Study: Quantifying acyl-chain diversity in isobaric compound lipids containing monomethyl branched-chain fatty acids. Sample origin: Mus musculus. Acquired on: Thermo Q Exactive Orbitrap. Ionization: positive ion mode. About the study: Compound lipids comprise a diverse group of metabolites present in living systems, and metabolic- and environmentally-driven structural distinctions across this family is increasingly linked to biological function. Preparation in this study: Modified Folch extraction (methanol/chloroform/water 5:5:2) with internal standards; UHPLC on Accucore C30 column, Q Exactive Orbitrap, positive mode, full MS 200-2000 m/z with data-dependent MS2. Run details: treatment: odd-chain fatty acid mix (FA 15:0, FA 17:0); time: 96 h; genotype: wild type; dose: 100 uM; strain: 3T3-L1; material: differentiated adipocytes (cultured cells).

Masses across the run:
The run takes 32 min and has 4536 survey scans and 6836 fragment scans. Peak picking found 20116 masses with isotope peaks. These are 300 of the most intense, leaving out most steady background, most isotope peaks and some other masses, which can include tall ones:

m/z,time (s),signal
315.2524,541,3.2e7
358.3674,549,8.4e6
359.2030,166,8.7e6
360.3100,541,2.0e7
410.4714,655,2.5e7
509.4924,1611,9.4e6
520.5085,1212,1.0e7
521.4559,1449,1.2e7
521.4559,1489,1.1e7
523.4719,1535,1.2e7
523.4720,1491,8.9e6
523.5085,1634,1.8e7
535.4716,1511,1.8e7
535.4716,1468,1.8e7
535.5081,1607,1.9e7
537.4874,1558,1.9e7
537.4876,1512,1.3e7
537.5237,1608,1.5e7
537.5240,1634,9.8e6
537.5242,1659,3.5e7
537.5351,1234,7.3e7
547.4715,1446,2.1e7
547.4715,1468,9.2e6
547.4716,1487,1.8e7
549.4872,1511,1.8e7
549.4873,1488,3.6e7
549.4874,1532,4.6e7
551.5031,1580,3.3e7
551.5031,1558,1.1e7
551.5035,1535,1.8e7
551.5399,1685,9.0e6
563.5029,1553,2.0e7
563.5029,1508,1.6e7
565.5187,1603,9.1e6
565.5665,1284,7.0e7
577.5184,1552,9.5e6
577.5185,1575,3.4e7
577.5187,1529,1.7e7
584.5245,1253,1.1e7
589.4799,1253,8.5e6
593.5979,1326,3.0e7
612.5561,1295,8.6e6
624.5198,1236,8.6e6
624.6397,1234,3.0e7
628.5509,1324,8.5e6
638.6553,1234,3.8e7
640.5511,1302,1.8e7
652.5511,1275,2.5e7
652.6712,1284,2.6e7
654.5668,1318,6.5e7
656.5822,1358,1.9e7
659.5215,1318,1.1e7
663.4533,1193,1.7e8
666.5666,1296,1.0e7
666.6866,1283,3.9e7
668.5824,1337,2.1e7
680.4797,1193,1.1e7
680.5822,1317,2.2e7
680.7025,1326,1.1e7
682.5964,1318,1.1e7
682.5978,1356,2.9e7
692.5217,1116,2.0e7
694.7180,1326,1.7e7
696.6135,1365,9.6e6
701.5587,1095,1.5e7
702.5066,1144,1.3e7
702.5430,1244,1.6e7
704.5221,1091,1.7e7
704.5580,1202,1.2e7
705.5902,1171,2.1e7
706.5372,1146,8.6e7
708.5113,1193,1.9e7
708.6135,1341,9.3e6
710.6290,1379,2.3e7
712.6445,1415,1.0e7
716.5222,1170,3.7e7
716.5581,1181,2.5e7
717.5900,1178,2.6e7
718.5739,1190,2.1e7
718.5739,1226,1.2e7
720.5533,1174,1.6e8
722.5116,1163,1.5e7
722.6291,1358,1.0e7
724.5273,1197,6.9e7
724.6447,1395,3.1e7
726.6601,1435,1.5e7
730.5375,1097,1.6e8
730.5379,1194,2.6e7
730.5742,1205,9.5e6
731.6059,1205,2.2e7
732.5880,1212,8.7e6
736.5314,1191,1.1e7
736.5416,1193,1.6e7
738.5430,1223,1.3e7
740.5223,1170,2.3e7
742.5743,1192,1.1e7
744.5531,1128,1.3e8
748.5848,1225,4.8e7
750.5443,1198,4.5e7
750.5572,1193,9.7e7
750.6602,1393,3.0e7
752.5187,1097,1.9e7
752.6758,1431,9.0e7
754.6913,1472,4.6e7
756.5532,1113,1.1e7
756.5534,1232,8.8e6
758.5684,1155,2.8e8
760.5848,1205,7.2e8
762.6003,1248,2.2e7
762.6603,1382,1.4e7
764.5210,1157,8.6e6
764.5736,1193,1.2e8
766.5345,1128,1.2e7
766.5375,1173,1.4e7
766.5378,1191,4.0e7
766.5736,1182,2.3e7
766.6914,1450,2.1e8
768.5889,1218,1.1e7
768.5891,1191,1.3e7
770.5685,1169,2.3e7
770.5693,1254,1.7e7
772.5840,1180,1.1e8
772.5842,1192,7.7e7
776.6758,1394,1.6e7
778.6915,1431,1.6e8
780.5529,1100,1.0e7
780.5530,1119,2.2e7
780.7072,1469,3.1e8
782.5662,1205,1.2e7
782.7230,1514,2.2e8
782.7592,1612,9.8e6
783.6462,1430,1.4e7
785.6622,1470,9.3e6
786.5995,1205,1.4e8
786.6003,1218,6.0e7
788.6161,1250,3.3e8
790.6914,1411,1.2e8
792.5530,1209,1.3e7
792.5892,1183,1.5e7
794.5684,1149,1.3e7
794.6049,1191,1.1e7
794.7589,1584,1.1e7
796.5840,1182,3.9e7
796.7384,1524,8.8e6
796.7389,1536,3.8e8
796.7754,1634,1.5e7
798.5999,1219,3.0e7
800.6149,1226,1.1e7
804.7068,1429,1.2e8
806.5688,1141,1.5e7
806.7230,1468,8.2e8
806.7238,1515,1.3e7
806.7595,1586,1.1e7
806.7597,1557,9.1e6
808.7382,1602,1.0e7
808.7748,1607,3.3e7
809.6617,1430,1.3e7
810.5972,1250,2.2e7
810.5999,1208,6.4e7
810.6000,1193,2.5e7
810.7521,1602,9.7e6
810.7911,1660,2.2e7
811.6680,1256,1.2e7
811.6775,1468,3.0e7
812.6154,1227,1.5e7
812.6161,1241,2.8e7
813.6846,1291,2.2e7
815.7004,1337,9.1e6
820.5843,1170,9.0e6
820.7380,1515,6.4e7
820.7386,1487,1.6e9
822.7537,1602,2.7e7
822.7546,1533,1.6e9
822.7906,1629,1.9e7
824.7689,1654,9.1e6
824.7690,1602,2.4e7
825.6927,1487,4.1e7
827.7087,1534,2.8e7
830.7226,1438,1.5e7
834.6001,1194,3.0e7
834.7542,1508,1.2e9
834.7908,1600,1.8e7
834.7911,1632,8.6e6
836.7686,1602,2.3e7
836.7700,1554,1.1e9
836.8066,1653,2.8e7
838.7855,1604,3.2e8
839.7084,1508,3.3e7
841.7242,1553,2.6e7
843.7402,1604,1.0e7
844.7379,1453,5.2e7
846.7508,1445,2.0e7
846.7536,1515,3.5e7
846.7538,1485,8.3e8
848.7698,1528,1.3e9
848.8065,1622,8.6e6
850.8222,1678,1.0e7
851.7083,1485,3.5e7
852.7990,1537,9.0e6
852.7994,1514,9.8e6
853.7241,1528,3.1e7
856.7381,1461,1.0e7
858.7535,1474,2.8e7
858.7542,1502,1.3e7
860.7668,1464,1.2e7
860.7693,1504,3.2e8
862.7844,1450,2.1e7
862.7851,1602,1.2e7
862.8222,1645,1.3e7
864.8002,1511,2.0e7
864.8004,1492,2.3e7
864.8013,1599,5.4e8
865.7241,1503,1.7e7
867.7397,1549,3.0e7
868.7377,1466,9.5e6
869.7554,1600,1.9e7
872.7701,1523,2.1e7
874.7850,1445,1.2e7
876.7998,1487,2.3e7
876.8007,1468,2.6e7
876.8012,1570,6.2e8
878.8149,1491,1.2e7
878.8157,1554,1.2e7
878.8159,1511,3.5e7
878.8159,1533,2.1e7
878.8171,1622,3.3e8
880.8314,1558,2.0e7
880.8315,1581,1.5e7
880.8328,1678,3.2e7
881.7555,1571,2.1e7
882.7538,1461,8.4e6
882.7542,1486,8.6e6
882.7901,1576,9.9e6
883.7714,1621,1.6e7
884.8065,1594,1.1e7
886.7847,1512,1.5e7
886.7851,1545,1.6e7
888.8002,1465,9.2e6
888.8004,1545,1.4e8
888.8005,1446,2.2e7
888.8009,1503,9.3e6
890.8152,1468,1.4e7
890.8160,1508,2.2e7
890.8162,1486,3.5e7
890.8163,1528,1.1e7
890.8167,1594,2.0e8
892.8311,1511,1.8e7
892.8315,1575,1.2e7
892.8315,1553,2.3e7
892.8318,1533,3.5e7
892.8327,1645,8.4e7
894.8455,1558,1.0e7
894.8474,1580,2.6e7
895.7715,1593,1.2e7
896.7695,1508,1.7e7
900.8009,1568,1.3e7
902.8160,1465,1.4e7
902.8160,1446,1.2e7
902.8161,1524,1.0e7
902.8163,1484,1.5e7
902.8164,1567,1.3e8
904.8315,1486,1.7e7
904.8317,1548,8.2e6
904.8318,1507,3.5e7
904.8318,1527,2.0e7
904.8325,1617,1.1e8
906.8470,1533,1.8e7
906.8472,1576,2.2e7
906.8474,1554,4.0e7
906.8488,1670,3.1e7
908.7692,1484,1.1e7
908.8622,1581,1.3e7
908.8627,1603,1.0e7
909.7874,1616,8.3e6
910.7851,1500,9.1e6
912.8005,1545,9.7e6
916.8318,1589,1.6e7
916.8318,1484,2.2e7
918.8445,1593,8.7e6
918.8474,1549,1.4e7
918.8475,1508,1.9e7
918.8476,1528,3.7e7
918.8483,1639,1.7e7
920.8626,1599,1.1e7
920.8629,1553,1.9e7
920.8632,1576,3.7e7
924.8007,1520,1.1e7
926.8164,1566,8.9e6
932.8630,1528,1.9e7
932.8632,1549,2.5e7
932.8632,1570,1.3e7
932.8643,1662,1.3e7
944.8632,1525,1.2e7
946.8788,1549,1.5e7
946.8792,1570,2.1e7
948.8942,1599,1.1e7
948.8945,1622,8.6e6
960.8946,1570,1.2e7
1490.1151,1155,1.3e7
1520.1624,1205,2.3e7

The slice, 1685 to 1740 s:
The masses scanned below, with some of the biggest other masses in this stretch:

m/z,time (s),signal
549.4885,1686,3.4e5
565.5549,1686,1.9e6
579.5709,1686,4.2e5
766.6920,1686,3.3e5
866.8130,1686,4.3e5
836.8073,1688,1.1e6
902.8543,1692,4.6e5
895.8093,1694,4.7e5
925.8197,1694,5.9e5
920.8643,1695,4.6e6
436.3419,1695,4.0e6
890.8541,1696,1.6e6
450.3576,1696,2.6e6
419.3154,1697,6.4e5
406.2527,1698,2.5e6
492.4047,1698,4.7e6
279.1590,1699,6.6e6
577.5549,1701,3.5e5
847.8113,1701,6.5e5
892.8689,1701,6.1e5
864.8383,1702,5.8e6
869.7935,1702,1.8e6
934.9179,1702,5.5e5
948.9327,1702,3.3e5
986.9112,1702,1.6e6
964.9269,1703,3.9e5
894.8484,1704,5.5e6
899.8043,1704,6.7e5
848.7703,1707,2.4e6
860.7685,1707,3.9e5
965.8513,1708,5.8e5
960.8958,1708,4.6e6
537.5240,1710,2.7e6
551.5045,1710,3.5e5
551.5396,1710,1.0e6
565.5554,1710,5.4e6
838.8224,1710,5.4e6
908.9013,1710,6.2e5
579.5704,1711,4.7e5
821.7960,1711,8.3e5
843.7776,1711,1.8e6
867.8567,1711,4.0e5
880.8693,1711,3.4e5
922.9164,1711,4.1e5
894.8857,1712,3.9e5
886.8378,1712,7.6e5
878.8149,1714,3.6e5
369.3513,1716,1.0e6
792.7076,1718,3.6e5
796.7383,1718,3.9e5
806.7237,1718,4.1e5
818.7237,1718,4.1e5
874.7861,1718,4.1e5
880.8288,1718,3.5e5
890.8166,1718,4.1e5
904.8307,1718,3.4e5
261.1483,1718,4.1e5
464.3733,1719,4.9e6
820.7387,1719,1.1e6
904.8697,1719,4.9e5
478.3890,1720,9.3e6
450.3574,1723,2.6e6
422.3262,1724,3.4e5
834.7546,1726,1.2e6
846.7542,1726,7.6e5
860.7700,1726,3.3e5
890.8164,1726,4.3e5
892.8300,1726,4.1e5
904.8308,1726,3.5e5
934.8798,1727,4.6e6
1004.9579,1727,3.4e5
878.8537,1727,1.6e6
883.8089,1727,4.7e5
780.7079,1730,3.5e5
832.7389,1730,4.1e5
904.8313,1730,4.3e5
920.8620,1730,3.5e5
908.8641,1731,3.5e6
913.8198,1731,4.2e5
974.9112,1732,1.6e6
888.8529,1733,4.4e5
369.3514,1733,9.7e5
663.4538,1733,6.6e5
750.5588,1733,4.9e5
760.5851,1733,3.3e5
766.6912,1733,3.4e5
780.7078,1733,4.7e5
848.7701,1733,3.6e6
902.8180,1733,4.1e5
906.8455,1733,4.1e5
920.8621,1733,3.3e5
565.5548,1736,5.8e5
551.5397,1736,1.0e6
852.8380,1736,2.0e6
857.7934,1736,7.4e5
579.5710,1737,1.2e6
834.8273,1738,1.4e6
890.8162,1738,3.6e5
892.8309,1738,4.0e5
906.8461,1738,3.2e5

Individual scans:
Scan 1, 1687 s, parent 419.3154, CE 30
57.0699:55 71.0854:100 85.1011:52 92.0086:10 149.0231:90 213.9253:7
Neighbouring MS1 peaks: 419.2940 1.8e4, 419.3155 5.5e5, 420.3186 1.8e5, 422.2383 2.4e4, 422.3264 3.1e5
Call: Ion C26H43O4+, likely [M+H]+ of C26H42O4; structure open. Likely class: Benzene and substituted derivatives.

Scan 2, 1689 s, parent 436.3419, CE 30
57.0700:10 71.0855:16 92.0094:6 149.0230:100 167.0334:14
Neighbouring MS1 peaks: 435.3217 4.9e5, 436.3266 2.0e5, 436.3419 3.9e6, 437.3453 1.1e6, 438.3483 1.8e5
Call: Ion C26H46NO4+, likely [M+NH4]+ of C26H42O4; structure open.
Candidates for C26H42O4 [M+NH4]+, with the chance of each:
- Dinonyl phthalate, CCCCCCCCCOC(=O)c1ccccc1C(=O)OCCCCCCCCC 0.11
- Octyl decyl phthalate, CCCCCCCCCCOC(=O)c1ccccc1C(=O)OCCCCCCCC 0.05
- 1-O-heptyl 2-O-undecyl benzene-1,2-dicarboxylate, CCCCCCCCCCCOC(=O)c1ccccc1C(=O)OCCCCCCC 0.04
- bis(2-ethylheptyl) benzene-1,2-dicarboxylate, CCCCCC(CC)COC(=O)c1ccccc1C(=O)OCC(CC)CCCCC 0.03
- other 0.77

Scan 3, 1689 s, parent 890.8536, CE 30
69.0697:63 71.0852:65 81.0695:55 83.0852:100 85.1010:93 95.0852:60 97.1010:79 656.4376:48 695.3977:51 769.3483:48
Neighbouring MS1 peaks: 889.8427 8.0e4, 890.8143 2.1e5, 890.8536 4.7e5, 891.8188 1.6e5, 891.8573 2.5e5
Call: The ion is C57H112NO5+.

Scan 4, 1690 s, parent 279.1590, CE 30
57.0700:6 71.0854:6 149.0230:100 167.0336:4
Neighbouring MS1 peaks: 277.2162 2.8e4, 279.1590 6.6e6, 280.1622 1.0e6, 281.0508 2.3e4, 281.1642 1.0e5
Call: Tentatively MEHP, CCCCC(CC)COC(=O)c1ccccc1C(=O)O (C16H22O4, [M+H]+). Likely class: Benzene and substituted derivatives.
Candidates for C16H22O4 [M+H]+, with the chance of each:
- MEHP, CCCCC(CC)COC(=O)c1ccccc1C(=O)O 0.67
- Octyl hydrogen phthalate, CCCCCCCCOC(=O)c1ccccc1C(=O)O 0.04
- other 0.29

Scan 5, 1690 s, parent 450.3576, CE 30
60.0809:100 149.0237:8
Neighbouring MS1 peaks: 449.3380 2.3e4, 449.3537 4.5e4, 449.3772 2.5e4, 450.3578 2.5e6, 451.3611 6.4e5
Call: Ion formula probably C27H48NO4+.

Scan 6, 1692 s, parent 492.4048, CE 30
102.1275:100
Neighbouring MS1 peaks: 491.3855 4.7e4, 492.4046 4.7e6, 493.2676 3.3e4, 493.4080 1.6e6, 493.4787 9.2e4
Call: Ion formula probably C30H54NO4+.

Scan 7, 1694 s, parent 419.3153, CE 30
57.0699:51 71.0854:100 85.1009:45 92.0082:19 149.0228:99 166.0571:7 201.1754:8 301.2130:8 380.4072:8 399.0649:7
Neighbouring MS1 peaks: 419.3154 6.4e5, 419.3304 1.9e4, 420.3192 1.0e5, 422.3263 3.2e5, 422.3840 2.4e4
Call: Ion C26H43O4+, likely [M+H]+ of C26H42O4; structure open. Likely class: Benzene and substituted derivatives.

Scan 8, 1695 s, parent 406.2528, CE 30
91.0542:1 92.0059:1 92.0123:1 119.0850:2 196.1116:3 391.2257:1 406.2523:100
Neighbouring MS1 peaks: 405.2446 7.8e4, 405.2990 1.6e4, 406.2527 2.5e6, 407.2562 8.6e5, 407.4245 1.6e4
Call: Tentatively diAMS, CC(C)(c1ccccc1)c1ccc(Nc2ccc(C(C)(C)c3ccccc3)cc2)cc1 (C30H31N, [M+H]+). Likely class: Benzene and substituted derivatives.
Candidates for C30H31N [M+H]+, with the chance of each:
- diAMS, CC(C)(c1ccccc1)c1ccc(Nc2ccc(C(C)(C)c3ccccc3)cc2)cc1 0.68
- other 0.32

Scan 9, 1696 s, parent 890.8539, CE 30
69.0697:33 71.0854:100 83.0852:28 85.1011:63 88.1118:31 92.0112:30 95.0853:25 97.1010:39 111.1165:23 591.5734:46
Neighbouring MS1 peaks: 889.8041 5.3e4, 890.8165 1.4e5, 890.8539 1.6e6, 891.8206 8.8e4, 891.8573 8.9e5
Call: The ion is C57H112NO5+. Likely class: Glycerolipids.

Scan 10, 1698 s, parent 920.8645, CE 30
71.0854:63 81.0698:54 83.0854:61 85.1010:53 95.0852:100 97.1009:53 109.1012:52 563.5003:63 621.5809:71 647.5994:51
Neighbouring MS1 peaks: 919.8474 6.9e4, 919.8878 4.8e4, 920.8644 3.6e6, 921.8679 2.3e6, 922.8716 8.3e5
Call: The ion is C58H114NO6+.

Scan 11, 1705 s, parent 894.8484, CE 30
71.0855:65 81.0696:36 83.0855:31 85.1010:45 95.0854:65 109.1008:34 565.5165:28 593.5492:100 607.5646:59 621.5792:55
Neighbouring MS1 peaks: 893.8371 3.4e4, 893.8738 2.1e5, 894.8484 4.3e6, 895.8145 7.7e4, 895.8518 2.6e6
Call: Lipid: TG 53:0 (C56H108O6, [M+NH4]+). Only the total of carbons and double bonds is known.

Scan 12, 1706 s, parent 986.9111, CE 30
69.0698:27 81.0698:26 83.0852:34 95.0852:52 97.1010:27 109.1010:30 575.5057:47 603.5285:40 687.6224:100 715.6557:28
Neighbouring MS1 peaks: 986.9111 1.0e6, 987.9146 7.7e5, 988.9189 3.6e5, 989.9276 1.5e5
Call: The ion is C63H120NO6+.

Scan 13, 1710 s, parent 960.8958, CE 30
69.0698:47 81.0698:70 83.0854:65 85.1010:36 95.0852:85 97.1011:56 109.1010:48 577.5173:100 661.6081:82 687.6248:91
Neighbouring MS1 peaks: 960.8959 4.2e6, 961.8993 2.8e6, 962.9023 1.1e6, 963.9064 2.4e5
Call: [M+NH4]+ of TG 58:2, C61H114O6 (rule-based lipid annotation). Only the total of carbons and double bonds is known.

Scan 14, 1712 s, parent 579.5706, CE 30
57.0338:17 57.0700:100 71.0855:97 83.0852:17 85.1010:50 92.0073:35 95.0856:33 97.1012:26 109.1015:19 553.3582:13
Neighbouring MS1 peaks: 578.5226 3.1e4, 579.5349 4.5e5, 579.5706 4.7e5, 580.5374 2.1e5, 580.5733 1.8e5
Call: Ion C38H75O3+; neutral C38H74O3, RDBE 2; structure open.

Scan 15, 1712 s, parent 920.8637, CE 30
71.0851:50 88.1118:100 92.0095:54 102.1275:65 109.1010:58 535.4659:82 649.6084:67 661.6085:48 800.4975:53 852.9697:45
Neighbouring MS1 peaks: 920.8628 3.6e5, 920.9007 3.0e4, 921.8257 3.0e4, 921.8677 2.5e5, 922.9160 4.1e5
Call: The ion is C58H114NO6+.

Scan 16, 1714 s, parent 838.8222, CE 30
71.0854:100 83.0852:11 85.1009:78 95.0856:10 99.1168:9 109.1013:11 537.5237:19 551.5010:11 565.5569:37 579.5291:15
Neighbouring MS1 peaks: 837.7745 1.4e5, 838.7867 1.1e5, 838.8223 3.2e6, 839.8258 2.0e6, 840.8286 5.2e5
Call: Ion formula probably C53H108NO5+.

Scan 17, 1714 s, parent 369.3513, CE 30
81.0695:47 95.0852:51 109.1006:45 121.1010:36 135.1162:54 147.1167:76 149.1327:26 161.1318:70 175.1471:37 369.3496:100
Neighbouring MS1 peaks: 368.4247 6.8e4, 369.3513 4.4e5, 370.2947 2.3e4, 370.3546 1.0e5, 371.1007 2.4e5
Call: The ion is C27H45+.

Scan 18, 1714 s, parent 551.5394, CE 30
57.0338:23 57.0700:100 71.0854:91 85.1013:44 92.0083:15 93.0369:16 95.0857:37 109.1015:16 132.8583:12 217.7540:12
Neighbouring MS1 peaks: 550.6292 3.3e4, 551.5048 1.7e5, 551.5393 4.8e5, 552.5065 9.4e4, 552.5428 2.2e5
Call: Formula C36H70O3 ([M+H]+), rings plus double bonds: 2. No structure assigned.

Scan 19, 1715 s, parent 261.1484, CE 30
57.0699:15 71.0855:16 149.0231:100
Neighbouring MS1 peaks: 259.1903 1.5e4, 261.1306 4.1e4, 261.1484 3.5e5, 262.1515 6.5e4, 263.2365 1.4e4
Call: The ion is C16H21O3+. Likely class: Benzene and substituted derivatives.

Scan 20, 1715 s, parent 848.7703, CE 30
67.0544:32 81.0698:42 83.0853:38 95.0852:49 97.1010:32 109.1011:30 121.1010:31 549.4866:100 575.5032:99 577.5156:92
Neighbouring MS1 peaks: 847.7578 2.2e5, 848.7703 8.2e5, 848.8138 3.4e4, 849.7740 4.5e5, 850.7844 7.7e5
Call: The ion is C53H102NO6+.

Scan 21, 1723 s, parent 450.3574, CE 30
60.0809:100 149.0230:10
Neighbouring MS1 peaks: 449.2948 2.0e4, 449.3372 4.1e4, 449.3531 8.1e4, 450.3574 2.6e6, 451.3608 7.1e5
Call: The ion is C27H48NO4+.

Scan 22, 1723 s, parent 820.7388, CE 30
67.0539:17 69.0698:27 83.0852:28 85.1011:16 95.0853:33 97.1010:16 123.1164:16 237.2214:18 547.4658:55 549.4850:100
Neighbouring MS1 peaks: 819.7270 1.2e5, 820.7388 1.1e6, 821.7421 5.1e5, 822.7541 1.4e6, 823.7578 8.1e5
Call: Ion C51H98NO6+, likely [M+NH4]+ of C51H94O6; structure open.

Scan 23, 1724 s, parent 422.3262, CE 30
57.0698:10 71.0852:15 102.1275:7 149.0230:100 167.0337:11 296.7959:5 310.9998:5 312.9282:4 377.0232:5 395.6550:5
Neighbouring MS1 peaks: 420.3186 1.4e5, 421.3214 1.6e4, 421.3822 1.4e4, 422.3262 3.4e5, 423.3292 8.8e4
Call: Ion C25H44NO4+, likely [M+NH4]+ of C25H40O4; structure open.

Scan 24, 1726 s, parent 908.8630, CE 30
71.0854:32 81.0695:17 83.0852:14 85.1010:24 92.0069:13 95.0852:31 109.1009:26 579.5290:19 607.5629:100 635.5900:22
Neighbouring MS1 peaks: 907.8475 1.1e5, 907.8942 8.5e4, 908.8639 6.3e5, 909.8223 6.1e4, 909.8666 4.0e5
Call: The ion is C57H114NO6+.

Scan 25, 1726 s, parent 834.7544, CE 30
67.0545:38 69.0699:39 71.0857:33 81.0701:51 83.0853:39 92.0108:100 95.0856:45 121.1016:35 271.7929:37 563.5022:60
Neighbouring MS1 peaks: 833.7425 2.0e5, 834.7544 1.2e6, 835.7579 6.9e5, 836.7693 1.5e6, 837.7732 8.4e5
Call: Ion C52H100NO6+, likely [M+NH4]+ of C52H96O6; structure open. Likely class: Glycerolipids.

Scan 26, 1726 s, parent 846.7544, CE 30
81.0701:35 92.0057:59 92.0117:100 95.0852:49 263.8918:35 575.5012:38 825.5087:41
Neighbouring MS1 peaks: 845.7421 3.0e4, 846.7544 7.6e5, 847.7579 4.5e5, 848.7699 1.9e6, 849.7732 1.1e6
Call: Ion formula probably C53H100NO6+.

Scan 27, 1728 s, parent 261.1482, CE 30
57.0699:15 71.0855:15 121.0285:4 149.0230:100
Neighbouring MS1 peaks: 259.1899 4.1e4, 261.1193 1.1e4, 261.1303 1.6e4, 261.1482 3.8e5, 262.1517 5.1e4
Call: The ion is C16H21O3+.

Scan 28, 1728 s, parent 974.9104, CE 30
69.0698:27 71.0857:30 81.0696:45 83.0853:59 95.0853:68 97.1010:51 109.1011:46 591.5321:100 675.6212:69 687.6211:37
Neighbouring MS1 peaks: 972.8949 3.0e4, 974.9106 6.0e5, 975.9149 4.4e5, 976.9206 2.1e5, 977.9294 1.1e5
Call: Ion formula probably C62H120NO6+.

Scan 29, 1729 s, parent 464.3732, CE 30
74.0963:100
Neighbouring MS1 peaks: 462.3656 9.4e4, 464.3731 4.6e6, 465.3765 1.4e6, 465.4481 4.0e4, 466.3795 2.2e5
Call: Ion formula probably C28H50NO4+.

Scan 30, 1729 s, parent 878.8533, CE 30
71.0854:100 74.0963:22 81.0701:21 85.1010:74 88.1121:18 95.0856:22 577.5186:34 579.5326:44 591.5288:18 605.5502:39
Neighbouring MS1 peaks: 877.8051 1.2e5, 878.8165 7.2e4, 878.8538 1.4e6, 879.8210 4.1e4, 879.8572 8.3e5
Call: Ion formula probably C56H112NO5+. A better scan would help confirm this.

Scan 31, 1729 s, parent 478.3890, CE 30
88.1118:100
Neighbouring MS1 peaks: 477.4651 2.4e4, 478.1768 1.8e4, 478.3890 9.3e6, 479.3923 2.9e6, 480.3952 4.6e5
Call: Ion formula probably C29H52NO4+.

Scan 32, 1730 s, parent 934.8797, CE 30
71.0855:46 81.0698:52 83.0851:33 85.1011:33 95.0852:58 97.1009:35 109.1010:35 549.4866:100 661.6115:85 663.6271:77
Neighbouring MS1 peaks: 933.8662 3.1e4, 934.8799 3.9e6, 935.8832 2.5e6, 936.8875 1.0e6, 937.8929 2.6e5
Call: The ion is C59H116NO6+.

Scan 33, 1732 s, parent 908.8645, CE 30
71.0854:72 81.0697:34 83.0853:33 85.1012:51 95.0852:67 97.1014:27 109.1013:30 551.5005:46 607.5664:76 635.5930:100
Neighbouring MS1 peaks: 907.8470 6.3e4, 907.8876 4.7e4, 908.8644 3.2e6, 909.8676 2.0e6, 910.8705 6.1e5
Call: Lipid: TG 54:0 (C57H110O6, [M+NH4]+).

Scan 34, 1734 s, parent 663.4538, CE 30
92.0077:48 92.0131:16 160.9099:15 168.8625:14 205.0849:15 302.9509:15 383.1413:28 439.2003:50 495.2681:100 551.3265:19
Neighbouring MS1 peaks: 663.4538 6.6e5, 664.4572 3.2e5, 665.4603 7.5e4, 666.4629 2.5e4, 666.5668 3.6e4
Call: The ion is C42H64O4P+. A better scan would help confirm this.

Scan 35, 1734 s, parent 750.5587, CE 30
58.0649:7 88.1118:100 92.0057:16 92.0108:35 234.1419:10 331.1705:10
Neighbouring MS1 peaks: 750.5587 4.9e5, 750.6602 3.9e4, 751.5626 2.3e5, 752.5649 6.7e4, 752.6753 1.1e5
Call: By mass alone: 88.1118 C5H14N+, 58.0649 C3H8N+.

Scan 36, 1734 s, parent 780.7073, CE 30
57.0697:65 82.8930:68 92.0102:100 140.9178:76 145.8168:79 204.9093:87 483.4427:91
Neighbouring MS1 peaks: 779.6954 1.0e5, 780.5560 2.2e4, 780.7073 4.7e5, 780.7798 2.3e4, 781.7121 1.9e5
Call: Ion formula probably C48H94NO6+. A better scan would help confirm this. Much of the strong signal is not assigned to this ion.

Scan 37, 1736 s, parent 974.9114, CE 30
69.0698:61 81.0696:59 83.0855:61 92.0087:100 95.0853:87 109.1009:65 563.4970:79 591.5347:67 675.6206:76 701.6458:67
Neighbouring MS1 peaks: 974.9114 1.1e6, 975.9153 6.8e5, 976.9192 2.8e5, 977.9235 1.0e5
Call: The ion is C62H120NO6+.

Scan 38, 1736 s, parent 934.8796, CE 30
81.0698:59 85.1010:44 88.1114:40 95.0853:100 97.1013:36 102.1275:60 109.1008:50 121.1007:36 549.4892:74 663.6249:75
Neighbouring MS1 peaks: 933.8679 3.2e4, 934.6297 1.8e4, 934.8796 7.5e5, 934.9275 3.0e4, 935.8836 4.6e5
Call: The ion is C59H116NO6+.

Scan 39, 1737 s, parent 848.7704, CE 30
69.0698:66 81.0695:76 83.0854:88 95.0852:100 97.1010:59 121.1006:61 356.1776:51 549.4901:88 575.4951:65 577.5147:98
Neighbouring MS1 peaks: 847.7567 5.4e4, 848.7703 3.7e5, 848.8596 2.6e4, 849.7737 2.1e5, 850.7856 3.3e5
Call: Ion formula probably C53H102NO6+.

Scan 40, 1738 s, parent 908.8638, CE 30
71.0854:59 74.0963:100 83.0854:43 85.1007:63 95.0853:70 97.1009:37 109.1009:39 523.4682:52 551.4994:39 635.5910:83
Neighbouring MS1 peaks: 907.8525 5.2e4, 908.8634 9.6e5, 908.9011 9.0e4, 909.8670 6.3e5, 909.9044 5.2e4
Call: The ion is C57H114NO6+.

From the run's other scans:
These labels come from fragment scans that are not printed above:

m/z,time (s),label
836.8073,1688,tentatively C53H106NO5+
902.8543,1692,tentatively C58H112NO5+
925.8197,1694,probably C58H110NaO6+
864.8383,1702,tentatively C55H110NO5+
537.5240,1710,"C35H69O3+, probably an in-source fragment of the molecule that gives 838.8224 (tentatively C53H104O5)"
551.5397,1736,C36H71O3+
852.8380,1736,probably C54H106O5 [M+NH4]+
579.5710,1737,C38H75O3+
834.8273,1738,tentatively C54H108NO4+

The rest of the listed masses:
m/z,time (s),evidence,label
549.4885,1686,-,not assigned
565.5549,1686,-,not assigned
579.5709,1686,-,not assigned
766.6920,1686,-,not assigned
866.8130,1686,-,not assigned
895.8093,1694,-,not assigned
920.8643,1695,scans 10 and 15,C58H114NO6+
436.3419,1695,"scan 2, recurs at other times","probably C26H42O4 [M+NH4]+ (perhaps background, or a peak's tail)"
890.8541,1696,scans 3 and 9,C57H112NO5+
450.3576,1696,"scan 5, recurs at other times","tentatively C27H48NO4+ (perhaps background, or a peak's tail)"
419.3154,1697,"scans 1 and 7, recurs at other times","probably C26H42O4 [M+H]+ (perhaps background, or a peak's tail)"
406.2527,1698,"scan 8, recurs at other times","tentatively diAMS, C30H31N [M+H]+, usually a lab contaminant (perhaps background, or a peak's tail)"
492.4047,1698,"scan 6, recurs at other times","tentatively C30H54NO4+ (perhaps background, or a peak's tail)"
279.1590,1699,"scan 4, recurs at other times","tentatively MEHP, C16H22O4 [M+H]+, usually a lab contaminant (perhaps background, or a peak's tail)"
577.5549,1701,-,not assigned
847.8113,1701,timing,probably [M+H]+ of the molecule that gives 864.8383 (tentatively C55H106O5)
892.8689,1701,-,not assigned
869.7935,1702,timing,probably [M+Na]+ of the molecule that gives 864.8383 (tentatively C55H106O5)
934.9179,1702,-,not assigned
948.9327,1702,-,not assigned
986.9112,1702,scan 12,C63H120NO6+
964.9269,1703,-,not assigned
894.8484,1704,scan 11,"TG 53:0, C56H108O6 [M+NH4]+"
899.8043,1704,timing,probably [M+Na]+ of the molecule that gives 894.8484 (TG 53:0)
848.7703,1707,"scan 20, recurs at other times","C53H102NO6+ (perhaps background, or a peak's tail)"
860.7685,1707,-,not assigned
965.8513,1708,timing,probably [M+Na]+ of the molecule that gives 960.8958 (TG 58:2)
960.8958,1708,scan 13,"TG 58:2, C61H114O6 [M+NH4]+"
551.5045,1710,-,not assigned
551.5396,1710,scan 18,probably C36H70O3 [M+H]+
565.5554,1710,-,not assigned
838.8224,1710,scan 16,"tentatively C53H108NO5+, which with 821.7960, 843.7776 and 537.5240 fits [M+NH4]+ of C53H104O5"
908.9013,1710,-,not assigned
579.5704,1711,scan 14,C38H75O3+
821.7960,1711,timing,probably [M+H]+ of the molecule that gives 838.8224 (tentatively C53H104O5)
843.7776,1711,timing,probably [M+Na]+ of the molecule that gives 838.8224 (tentatively C53H104O5)
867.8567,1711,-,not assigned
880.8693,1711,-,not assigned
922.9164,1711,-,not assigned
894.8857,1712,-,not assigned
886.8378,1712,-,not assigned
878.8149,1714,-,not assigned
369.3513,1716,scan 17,C27H45+
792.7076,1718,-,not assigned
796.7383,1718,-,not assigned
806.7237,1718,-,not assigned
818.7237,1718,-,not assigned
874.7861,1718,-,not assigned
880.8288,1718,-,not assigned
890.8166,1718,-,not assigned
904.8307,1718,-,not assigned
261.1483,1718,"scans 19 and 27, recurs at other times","C16H21O3+ (perhaps background, or a peak's tail)"
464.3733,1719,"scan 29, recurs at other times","tentatively C28H50NO4+ (perhaps background, or a peak's tail)"
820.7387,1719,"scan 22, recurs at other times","probably C51H94O6 [M+NH4]+ (perhaps background, or a peak's tail)"
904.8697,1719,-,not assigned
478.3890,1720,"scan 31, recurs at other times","tentatively C29H52NO4+ (perhaps background, or a peak's tail)"
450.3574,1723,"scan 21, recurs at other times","C27H48NO4+ (perhaps background, or a peak's tail)"
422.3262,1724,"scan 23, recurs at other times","probably C25H40O4 [M+NH4]+ (perhaps background, or a peak's tail)"
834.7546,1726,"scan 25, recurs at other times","probably C52H96O6 [M+NH4]+ (perhaps background, or a peak's tail)"
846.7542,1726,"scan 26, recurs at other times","tentatively C53H100NO6+ (perhaps background, or a peak's tail)"
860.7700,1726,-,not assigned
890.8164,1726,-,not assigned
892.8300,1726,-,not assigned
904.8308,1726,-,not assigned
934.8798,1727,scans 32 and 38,C59H116NO6+
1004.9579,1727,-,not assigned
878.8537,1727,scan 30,tentatively C56H112NO5+
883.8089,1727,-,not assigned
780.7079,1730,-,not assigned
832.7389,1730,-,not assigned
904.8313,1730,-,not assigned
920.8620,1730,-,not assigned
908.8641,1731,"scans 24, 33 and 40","TG 54:0, C57H110O6 [M+NH4]+"
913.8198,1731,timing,probably [M+Na]+ of the molecule that gives 908.8641 (TG 54:0)
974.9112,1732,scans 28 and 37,tentatively C62H120NO6+
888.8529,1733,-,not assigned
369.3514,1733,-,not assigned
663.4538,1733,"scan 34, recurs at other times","probably C42H64O4P+ (perhaps background, or a peak's tail)"
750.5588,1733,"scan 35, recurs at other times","not assigned (perhaps background, or a peak's tail)"
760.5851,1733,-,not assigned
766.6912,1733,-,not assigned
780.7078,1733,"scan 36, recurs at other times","tentatively C48H94NO6+ (the spectrum may be mixed) (perhaps background, or a peak's tail)"
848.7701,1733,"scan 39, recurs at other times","tentatively C53H102NO6+ (perhaps background, or a peak's tail)"
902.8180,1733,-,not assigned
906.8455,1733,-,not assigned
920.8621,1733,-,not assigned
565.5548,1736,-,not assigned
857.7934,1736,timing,probably [M+Na]+ of the molecule that gives 852.8380 (C54H106O5)
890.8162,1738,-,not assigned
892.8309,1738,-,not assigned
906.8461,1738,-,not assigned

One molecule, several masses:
- At 1702 s, 3 masses probably come from one molecule, C55H106O5: 864.8383 [M+NH4]+, 847.8113 [M+H]+ and 869.7935 [M+Na]+.
- At 1704 s, 2 masses probably come from one molecule, TG 53:0 (C56H108O6): 894.8484 [M+NH4]+ and 899.8043 [M+Na]+.
- At 1708 s, 2 masses probably come from one molecule, TG 58:2 (C61H114O6): 960.8958 [M+NH4]+ and 965.8513 [M+Na]+.
- At 1710 s, 4 masses probably come from one molecule, C53H104O5: 838.8224 [M+NH4]+, 821.7960 [M+H]+, 843.7776 [M+Na]+ and 537.5240 fragment.
- At 1731 s, 2 masses probably come from one molecule, TG 54:0 (C57H110O6): 908.8641 [M+NH4]+ and 913.8198 [M+Na]+.
- At 1736 s, 2 masses probably come from one molecule, C54H106O5: 852.8380 [M+NH4]+ and 857.7934 [M+Na]+.